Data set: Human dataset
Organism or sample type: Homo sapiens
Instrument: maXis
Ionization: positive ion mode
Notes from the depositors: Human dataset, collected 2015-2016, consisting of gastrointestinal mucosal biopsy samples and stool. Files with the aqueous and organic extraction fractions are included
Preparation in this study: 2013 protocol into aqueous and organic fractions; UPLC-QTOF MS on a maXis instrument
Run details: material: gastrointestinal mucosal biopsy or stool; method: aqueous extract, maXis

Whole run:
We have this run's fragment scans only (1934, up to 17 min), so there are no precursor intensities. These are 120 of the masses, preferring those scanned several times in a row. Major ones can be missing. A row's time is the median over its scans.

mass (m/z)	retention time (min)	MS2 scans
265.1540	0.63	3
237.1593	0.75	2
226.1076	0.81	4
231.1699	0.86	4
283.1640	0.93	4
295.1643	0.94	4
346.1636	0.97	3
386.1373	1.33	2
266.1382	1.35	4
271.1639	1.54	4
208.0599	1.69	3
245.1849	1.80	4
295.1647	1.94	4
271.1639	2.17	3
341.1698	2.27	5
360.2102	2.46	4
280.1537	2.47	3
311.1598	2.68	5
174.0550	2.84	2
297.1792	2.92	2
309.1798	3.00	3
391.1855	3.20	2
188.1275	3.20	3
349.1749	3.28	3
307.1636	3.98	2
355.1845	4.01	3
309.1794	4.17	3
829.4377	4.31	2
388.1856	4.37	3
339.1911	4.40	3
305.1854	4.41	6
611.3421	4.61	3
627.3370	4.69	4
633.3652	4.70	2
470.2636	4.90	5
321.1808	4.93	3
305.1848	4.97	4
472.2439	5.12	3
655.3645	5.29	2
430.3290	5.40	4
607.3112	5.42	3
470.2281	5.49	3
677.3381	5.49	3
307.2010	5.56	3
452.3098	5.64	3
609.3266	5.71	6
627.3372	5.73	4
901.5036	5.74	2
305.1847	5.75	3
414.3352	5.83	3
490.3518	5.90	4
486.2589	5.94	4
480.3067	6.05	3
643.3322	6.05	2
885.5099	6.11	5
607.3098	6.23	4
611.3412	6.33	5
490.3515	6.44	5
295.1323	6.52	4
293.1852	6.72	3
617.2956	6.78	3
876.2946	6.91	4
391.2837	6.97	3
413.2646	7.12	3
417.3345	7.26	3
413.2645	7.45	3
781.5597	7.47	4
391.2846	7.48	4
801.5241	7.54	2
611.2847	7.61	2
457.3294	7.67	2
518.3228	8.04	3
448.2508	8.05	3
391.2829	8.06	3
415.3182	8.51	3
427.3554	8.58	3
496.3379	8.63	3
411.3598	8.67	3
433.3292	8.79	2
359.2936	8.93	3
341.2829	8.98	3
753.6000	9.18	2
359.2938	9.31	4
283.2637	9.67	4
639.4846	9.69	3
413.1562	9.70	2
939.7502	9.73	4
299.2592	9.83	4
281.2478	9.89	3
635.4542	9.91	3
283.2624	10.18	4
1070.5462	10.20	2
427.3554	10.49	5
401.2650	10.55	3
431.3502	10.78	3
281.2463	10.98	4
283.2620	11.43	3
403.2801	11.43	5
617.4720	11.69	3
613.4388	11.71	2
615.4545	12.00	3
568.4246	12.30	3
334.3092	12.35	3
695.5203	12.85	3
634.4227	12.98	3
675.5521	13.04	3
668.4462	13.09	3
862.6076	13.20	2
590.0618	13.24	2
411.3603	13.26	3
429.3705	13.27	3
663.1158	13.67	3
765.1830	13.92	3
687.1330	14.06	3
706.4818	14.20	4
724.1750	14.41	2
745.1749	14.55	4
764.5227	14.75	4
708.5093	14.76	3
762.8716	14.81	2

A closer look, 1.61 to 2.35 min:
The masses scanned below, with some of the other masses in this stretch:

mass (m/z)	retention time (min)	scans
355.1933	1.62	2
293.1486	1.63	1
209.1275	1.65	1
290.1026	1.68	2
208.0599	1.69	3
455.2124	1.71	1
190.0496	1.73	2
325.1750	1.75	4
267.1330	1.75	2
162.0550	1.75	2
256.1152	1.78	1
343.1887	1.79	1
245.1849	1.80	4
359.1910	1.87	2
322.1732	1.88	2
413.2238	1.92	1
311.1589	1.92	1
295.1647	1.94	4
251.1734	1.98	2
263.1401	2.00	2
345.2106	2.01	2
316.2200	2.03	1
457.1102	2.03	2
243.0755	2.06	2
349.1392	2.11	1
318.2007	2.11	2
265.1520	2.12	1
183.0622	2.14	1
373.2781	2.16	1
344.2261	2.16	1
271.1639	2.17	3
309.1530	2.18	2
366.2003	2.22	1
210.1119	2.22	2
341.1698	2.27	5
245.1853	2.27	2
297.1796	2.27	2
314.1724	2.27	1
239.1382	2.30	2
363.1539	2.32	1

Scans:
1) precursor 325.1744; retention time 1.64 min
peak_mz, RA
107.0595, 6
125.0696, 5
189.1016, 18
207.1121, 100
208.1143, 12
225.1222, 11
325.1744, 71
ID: Best ion formula, uncertain: C16H25N2O5+. A better scan would help confirm this.
Peak assignments: 325.1744 C16H25N2O5+ precursor; 225.1222 C11H17N2O3+; 207.1121 C11H15N2O2+; 189.1016 C11H13N2O+; 107.0595 C6H7N2+

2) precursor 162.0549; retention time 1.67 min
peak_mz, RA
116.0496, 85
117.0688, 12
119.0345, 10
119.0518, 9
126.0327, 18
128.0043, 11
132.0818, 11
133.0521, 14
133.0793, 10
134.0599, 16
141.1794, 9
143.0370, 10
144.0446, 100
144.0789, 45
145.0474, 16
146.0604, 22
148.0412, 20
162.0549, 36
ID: Ion formula C9H8NO2+; adduct and structure open. Possibly formed in the source.
Peak assignments: 162.0549 C9H8NO2+ precursor; 144.0446 C9H6NO+; 134.0599 C8H8NO+; 133.0521 C8H7NO+•; 116.0496 C8H6N+

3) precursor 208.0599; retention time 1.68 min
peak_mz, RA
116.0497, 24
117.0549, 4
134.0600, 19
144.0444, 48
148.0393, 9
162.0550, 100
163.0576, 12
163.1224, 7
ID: C10H10NO4+; most likely C10H9NO4 as [M+H]+. No structure assigned.
Peak assignments: 162.0550 C9H8NO2+; 148.0393 C8H6NO2+; 144.0444 C9H6NO+; 134.0600 C8H8NO+; 116.0497 C8H6N+
Structure candidates for C10H9NO4 [M+H]+, most likely first: 2-(7-hydroxy-2-oxo-1,3-dihydroindol-3-yl)acetic acid, O=C(O)CC1C(=O)Nc2c(O)cccc21 (0.14); 2-(6-hydroxy-2-oxo-1,3-dihydroindol-3-yl)acetic acid, O=C(O)CC1C(=O)Nc2cc(O)ccc21 (0.05); 2-(5-hydroxy-2-oxo-1,3-dihydroindol-3-yl)acetic acid, O=C(O)CC1C(=O)Nc2ccc(O)cc21 (in silico) (0.03); none of these (0.78)

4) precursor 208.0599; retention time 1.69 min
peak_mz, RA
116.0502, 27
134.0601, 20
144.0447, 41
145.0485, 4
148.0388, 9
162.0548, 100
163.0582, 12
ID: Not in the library, but it fragments like 2-oxo-1,2,3,4-tetrahydroquinoline-4-carboxylic acid (O=C1CC(C(=O)O)c2ccccc2N1) offset by +15.9949 = +O. (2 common, 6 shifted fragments) Formula C10H9NO4, [M+H]+. The scaffold is a hypothesis.
Peak assignments: 162.0548 C9H8NO2+; 148.0388 C8H6NO2+; 144.0447 C9H6NO+; 134.0601 C8H8NO+

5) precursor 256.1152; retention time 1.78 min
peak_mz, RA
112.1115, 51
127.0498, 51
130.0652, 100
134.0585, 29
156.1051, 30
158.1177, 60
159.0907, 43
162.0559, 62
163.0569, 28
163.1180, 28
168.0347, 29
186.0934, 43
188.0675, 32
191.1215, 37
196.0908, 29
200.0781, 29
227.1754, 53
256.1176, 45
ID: Fragments with one fitting formula: 158.1177 C8H16NO2+, 130.0652 C9H8N+, 112.1115 C7H14N+. Often a marker: 130.0652 (indole methylene); isomers are possible.

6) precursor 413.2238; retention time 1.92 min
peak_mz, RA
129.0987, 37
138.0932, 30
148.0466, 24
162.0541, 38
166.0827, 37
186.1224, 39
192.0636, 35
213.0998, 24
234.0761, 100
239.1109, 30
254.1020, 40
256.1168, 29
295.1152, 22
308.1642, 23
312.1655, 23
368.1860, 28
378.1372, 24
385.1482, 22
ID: No annotation.

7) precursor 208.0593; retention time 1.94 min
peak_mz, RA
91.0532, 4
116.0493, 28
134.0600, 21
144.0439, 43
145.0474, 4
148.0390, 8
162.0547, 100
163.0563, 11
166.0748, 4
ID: C10H10NO4+; most likely C10H9NO4 as [M+H]+. No structure assigned.
Peak assignments: 162.0547 C9H8NO2+; 148.0390 C8H6NO2+; 144.0439 C9H6NO+; 134.0600 C8H8NO+; 116.0493 C8H6N+
Structure candidates for C10H9NO4 [M+H]+, most likely first: 2-(7-hydroxy-2-oxo-1,3-dihydroindol-3-yl)acetic acid, O=C(O)CC1C(=O)Nc2c(O)cccc21 (0.14); 2-(6-hydroxy-2-oxo-1,3-dihydroindol-3-yl)acetic acid, O=C(O)CC1C(=O)Nc2cc(O)ccc21 (0.05); 2-(5-hydroxy-2-oxo-1,3-dihydroindol-3-yl)acetic acid, O=C(O)CC1C(=O)Nc2ccc(O)cc21 (in silico) (0.03); none of these (0.78)

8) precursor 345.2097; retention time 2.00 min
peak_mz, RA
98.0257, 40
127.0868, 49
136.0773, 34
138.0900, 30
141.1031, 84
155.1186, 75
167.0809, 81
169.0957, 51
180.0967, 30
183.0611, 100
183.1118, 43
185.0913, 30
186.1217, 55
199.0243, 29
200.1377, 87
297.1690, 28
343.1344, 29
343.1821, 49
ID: Fragments with one fitting formula: 127.0868 C6H11N2O+.

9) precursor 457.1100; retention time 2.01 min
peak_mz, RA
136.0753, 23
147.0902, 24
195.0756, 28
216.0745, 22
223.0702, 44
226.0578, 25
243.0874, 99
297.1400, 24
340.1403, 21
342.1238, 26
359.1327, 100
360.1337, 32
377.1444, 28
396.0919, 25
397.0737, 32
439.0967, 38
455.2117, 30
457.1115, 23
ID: Ion formula C17H22N4O9P+; adduct and structure open.

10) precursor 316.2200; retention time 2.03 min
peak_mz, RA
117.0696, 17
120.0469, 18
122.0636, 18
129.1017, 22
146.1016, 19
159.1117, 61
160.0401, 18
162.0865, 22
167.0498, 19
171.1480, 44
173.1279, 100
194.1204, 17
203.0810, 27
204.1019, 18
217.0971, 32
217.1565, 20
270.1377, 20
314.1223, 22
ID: No annotation.

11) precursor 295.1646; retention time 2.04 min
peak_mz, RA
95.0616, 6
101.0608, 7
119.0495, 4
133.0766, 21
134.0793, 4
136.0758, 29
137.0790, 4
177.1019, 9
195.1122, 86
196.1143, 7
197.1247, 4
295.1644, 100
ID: Ion formula C15H23N2O4+; adduct and structure open.
Peak assignments: 295.1644 C15H23N2O4+ precursor; 195.1122 C10H15N2O2+; 177.1019 C10H13N2O+; 136.0758 C8H10NO+; 133.0766 C8H9N2+; 119.0495 C8H7O+

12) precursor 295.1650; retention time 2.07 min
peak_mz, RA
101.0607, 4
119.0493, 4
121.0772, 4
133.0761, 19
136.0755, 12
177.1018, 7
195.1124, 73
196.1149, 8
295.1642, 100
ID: Ion formula C15H23N2O4+; adduct and structure open.
Peak assignments: 295.1642 C15H23N2O4+ precursor; 195.1124 C10H15N2O2+; 177.1018 C10H13N2O+; 136.0755 C8H10NO+; 133.0761 C8H9N2+; 119.0493 C8H7O+

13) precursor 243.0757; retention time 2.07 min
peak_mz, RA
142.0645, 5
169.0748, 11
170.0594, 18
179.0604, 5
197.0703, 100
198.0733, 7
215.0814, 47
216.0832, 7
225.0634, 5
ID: C13H11N2O3+; most likely C13H10N2O3 as [M+H]+. No structure assigned.
Peak assignments: 215.0814 C12H11N2O2+; 197.0703 C12H9N2O+; 179.0604 C12H7N2+; 170.0594 C11H8NO+; 142.0645 C10H8N+
Structure candidates for C13H10N2O3 [M+H]+, most likely first: Cc1nc(C(=O)O)cc2c1[nH]c1ccc(O)cc12 (in silico) (0.08); 5-(6-hydroxy-1H-indol-3-yl)-1H-pyrrole-2-carboxylic acid, O=C(O)c1ccc(-c2c[nH]c3cc(O)ccc23)[nH]1 (0.04); Cc1nc(C(=O)O)cc2c1[nH]c1cc(O)ccc12 (in silico) (0.03); 5-(4-hydroxy-1H-indol-3-yl)-1H-pyrrole-2-carboxylic acid, O=C(O)c1ccc(-c2c[nH]c3cccc(O)c23)[nH]1 (0.03); none of these (0.82)

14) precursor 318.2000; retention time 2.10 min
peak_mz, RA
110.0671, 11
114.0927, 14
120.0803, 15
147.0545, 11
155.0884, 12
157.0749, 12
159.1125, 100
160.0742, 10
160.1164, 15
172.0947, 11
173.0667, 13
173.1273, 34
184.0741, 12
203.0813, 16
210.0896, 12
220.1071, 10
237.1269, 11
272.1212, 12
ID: Fragments with one fitting formula: 120.0803 C8H10N+.

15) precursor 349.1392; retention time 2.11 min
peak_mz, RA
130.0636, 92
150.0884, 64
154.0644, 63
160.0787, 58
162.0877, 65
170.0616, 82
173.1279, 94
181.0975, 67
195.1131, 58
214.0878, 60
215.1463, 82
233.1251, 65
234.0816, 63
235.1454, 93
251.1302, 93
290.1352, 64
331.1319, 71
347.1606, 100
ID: Best ion formula, uncertain: C20H22NaO4+. This ion alone may not settle the call. Some main peaks are unassigned, so the spectrum may be mixed.

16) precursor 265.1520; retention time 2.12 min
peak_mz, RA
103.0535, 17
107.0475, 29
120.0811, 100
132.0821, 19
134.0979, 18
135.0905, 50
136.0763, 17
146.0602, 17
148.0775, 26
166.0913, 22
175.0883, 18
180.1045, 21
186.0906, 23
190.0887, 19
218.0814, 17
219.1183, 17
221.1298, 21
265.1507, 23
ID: Fragments with one fitting formula: 103.0535 C8H7+.

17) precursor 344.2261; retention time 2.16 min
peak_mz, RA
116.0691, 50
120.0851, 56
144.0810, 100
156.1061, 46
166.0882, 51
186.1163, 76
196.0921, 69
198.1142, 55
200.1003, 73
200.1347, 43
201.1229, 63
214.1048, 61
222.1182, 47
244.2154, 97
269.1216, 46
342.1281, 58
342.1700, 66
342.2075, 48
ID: Best ion formula, uncertain: C14H34NO8+. A better scan would help confirm this. Some main peaks are unassigned, so the spectrum may be mixed.

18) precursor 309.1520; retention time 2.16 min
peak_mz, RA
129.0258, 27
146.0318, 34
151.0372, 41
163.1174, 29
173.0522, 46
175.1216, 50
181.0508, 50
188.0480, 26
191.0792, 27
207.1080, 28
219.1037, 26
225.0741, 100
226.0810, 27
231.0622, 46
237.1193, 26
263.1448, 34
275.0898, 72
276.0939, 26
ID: Unknown.

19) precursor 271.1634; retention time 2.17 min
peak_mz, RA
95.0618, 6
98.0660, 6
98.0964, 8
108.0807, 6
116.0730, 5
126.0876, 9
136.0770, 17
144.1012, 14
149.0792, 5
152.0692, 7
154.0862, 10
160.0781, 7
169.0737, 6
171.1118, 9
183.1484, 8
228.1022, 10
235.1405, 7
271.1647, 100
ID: Fragments with one fitting formula: 154.0862 C8H12NO2+, 108.0807 C7H10N+, 98.0964 C6H12N+.

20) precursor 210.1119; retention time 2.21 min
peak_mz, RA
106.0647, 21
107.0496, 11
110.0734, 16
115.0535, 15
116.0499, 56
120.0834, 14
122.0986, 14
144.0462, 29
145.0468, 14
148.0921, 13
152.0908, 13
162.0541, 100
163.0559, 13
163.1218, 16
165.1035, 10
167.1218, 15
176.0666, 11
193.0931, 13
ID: Ion formula C11H16NO3+; adduct and structure open.
Peak assignments: 162.0541 C9H8NO2+; 116.0499 C8H6N+; 115.0535 C9H7+; 107.0496 C7H7O+; 106.0647 C7H8N+

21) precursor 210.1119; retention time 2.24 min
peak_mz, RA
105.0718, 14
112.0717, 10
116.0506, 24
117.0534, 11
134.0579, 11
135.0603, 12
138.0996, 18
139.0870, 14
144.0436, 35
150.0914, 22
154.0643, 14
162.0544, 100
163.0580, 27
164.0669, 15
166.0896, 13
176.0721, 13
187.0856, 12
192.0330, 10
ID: Ion formula C11H16NO3+; adduct and structure open.

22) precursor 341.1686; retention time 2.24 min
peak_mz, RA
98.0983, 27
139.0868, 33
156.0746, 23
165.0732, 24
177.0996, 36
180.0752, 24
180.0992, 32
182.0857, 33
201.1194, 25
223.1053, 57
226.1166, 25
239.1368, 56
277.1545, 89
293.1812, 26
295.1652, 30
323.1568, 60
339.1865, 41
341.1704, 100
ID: C16H25N2O6+; most likely C16H24N2O6 as [M+H]+. No structure assigned. A better scan would help confirm this.
Peak assignments: 341.1704 C16H25N2O6+ precursor; 295.1652 C15H23N2O4+; 277.1545 C15H21N2O3+; 139.0868 C7H11N2O+

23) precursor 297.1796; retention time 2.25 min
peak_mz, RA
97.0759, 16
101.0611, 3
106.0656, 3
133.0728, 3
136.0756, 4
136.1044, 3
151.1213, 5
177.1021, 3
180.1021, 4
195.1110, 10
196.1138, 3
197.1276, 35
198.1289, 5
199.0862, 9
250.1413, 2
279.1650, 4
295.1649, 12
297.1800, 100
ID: Best ion formula, uncertain: C15H25N2O4+.
Peak assignments: 297.1800 C15H25N2O4+ precursor; 199.0862 C12H11N2O+; 197.1276 C10H17N2O2+; 180.1021 C10H14NO2+; 177.1021 C10H13N2O+; 136.0756 C8H10NO+; 106.0656 C7H8N+; 97.0759 C5H9N2+

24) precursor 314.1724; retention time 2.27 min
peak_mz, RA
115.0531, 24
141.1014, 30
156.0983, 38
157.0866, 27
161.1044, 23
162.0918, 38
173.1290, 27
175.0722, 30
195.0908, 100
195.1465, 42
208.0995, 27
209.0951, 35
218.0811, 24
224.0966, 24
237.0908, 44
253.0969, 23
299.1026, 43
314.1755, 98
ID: Fragments with one fitting formula: 157.0866 C8H13O3+.

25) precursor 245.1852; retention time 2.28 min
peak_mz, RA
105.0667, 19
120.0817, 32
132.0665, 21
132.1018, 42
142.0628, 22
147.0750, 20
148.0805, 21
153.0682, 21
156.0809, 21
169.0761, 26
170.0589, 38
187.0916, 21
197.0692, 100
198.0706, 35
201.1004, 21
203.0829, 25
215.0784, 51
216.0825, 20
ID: Best ion formula, uncertain: C12H25N2O3+. This ion alone may not settle the call. Some main peaks are unassigned, so the spectrum may be mixed.

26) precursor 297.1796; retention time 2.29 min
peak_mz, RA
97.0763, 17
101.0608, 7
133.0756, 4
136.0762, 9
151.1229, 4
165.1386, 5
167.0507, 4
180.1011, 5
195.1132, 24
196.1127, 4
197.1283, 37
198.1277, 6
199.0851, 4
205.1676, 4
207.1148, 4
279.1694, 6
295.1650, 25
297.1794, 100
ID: Best ion formula, uncertain: C15H25N2O4+.
Peak assignments: 297.1794 C15H25N2O4+ precursor; 279.1694 C15H23N2O3+; 198.1277 C14H16N+; 197.1283 C10H17N2O2+; 196.1127 C14H14N+; 195.1132 C10H15N2O2+; 180.1011 C10H14NO2+; 165.1386 C10H17N2+; 151.1229 C9H15N2+; 136.0762 C8H10NO+; 133.0756 C8H9N2+; 97.0763 C5H9N2+

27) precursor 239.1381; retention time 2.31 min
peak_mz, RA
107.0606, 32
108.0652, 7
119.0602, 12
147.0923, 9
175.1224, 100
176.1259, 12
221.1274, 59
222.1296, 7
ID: Ion formula C12H19N2O3+; adduct and structure open.
Peak assignments: 221.1274 C12H17N2O2+; 175.1224 C11H15N2+; 147.0923 C9H11N2+; 119.0602 C7H7N2+; 107.0606 C6H7N2+

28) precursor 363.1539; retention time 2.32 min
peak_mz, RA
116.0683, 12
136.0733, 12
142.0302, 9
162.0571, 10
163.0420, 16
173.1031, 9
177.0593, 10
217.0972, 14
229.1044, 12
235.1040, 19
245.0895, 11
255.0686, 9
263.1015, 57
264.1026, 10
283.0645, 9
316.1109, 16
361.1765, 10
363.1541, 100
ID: Best ion formula, uncertain: C18H23N2O6+.

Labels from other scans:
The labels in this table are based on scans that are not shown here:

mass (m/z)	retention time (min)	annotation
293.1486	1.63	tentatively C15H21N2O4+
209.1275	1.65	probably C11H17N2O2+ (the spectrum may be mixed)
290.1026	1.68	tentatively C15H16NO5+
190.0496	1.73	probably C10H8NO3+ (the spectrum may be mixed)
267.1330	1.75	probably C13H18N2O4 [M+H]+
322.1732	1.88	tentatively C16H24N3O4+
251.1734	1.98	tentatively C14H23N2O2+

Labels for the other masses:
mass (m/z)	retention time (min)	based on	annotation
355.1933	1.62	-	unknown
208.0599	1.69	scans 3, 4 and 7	probably C10H9NO4 [M+H]+
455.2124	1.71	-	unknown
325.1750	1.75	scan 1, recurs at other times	tentatively C16H25N2O5+ (perhaps background, or a peak's tail)
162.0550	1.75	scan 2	C9H8NO2+
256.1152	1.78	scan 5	unknown
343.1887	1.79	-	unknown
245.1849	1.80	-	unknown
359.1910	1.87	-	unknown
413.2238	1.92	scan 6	unknown
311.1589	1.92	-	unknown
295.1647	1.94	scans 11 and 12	C15H23N2O4+
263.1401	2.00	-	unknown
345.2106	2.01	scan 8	unknown
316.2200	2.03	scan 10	unknown
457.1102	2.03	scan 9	probably C17H22N4O9P+
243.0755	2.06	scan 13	probably C13H10N2O3 [M+H]+
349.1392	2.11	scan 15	tentatively C20H22NaO4+ (the spectrum may be mixed)
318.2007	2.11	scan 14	unknown
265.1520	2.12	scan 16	unknown
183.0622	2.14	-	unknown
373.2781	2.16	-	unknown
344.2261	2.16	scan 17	tentatively C14H34NO8+ (the spectrum may be mixed)
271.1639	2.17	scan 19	unknown
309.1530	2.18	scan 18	unknown
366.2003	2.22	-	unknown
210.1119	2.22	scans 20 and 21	C11H16NO3+
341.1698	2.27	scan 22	probably C16H24N2O6 [M+H]+
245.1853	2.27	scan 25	tentatively C12H25N2O3+ (the spectrum may be mixed)
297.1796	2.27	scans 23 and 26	tentatively C15H25N2O4+
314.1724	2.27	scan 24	unknown
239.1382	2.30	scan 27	C12H19N2O3+
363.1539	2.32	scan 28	tentatively C18H23N2O6+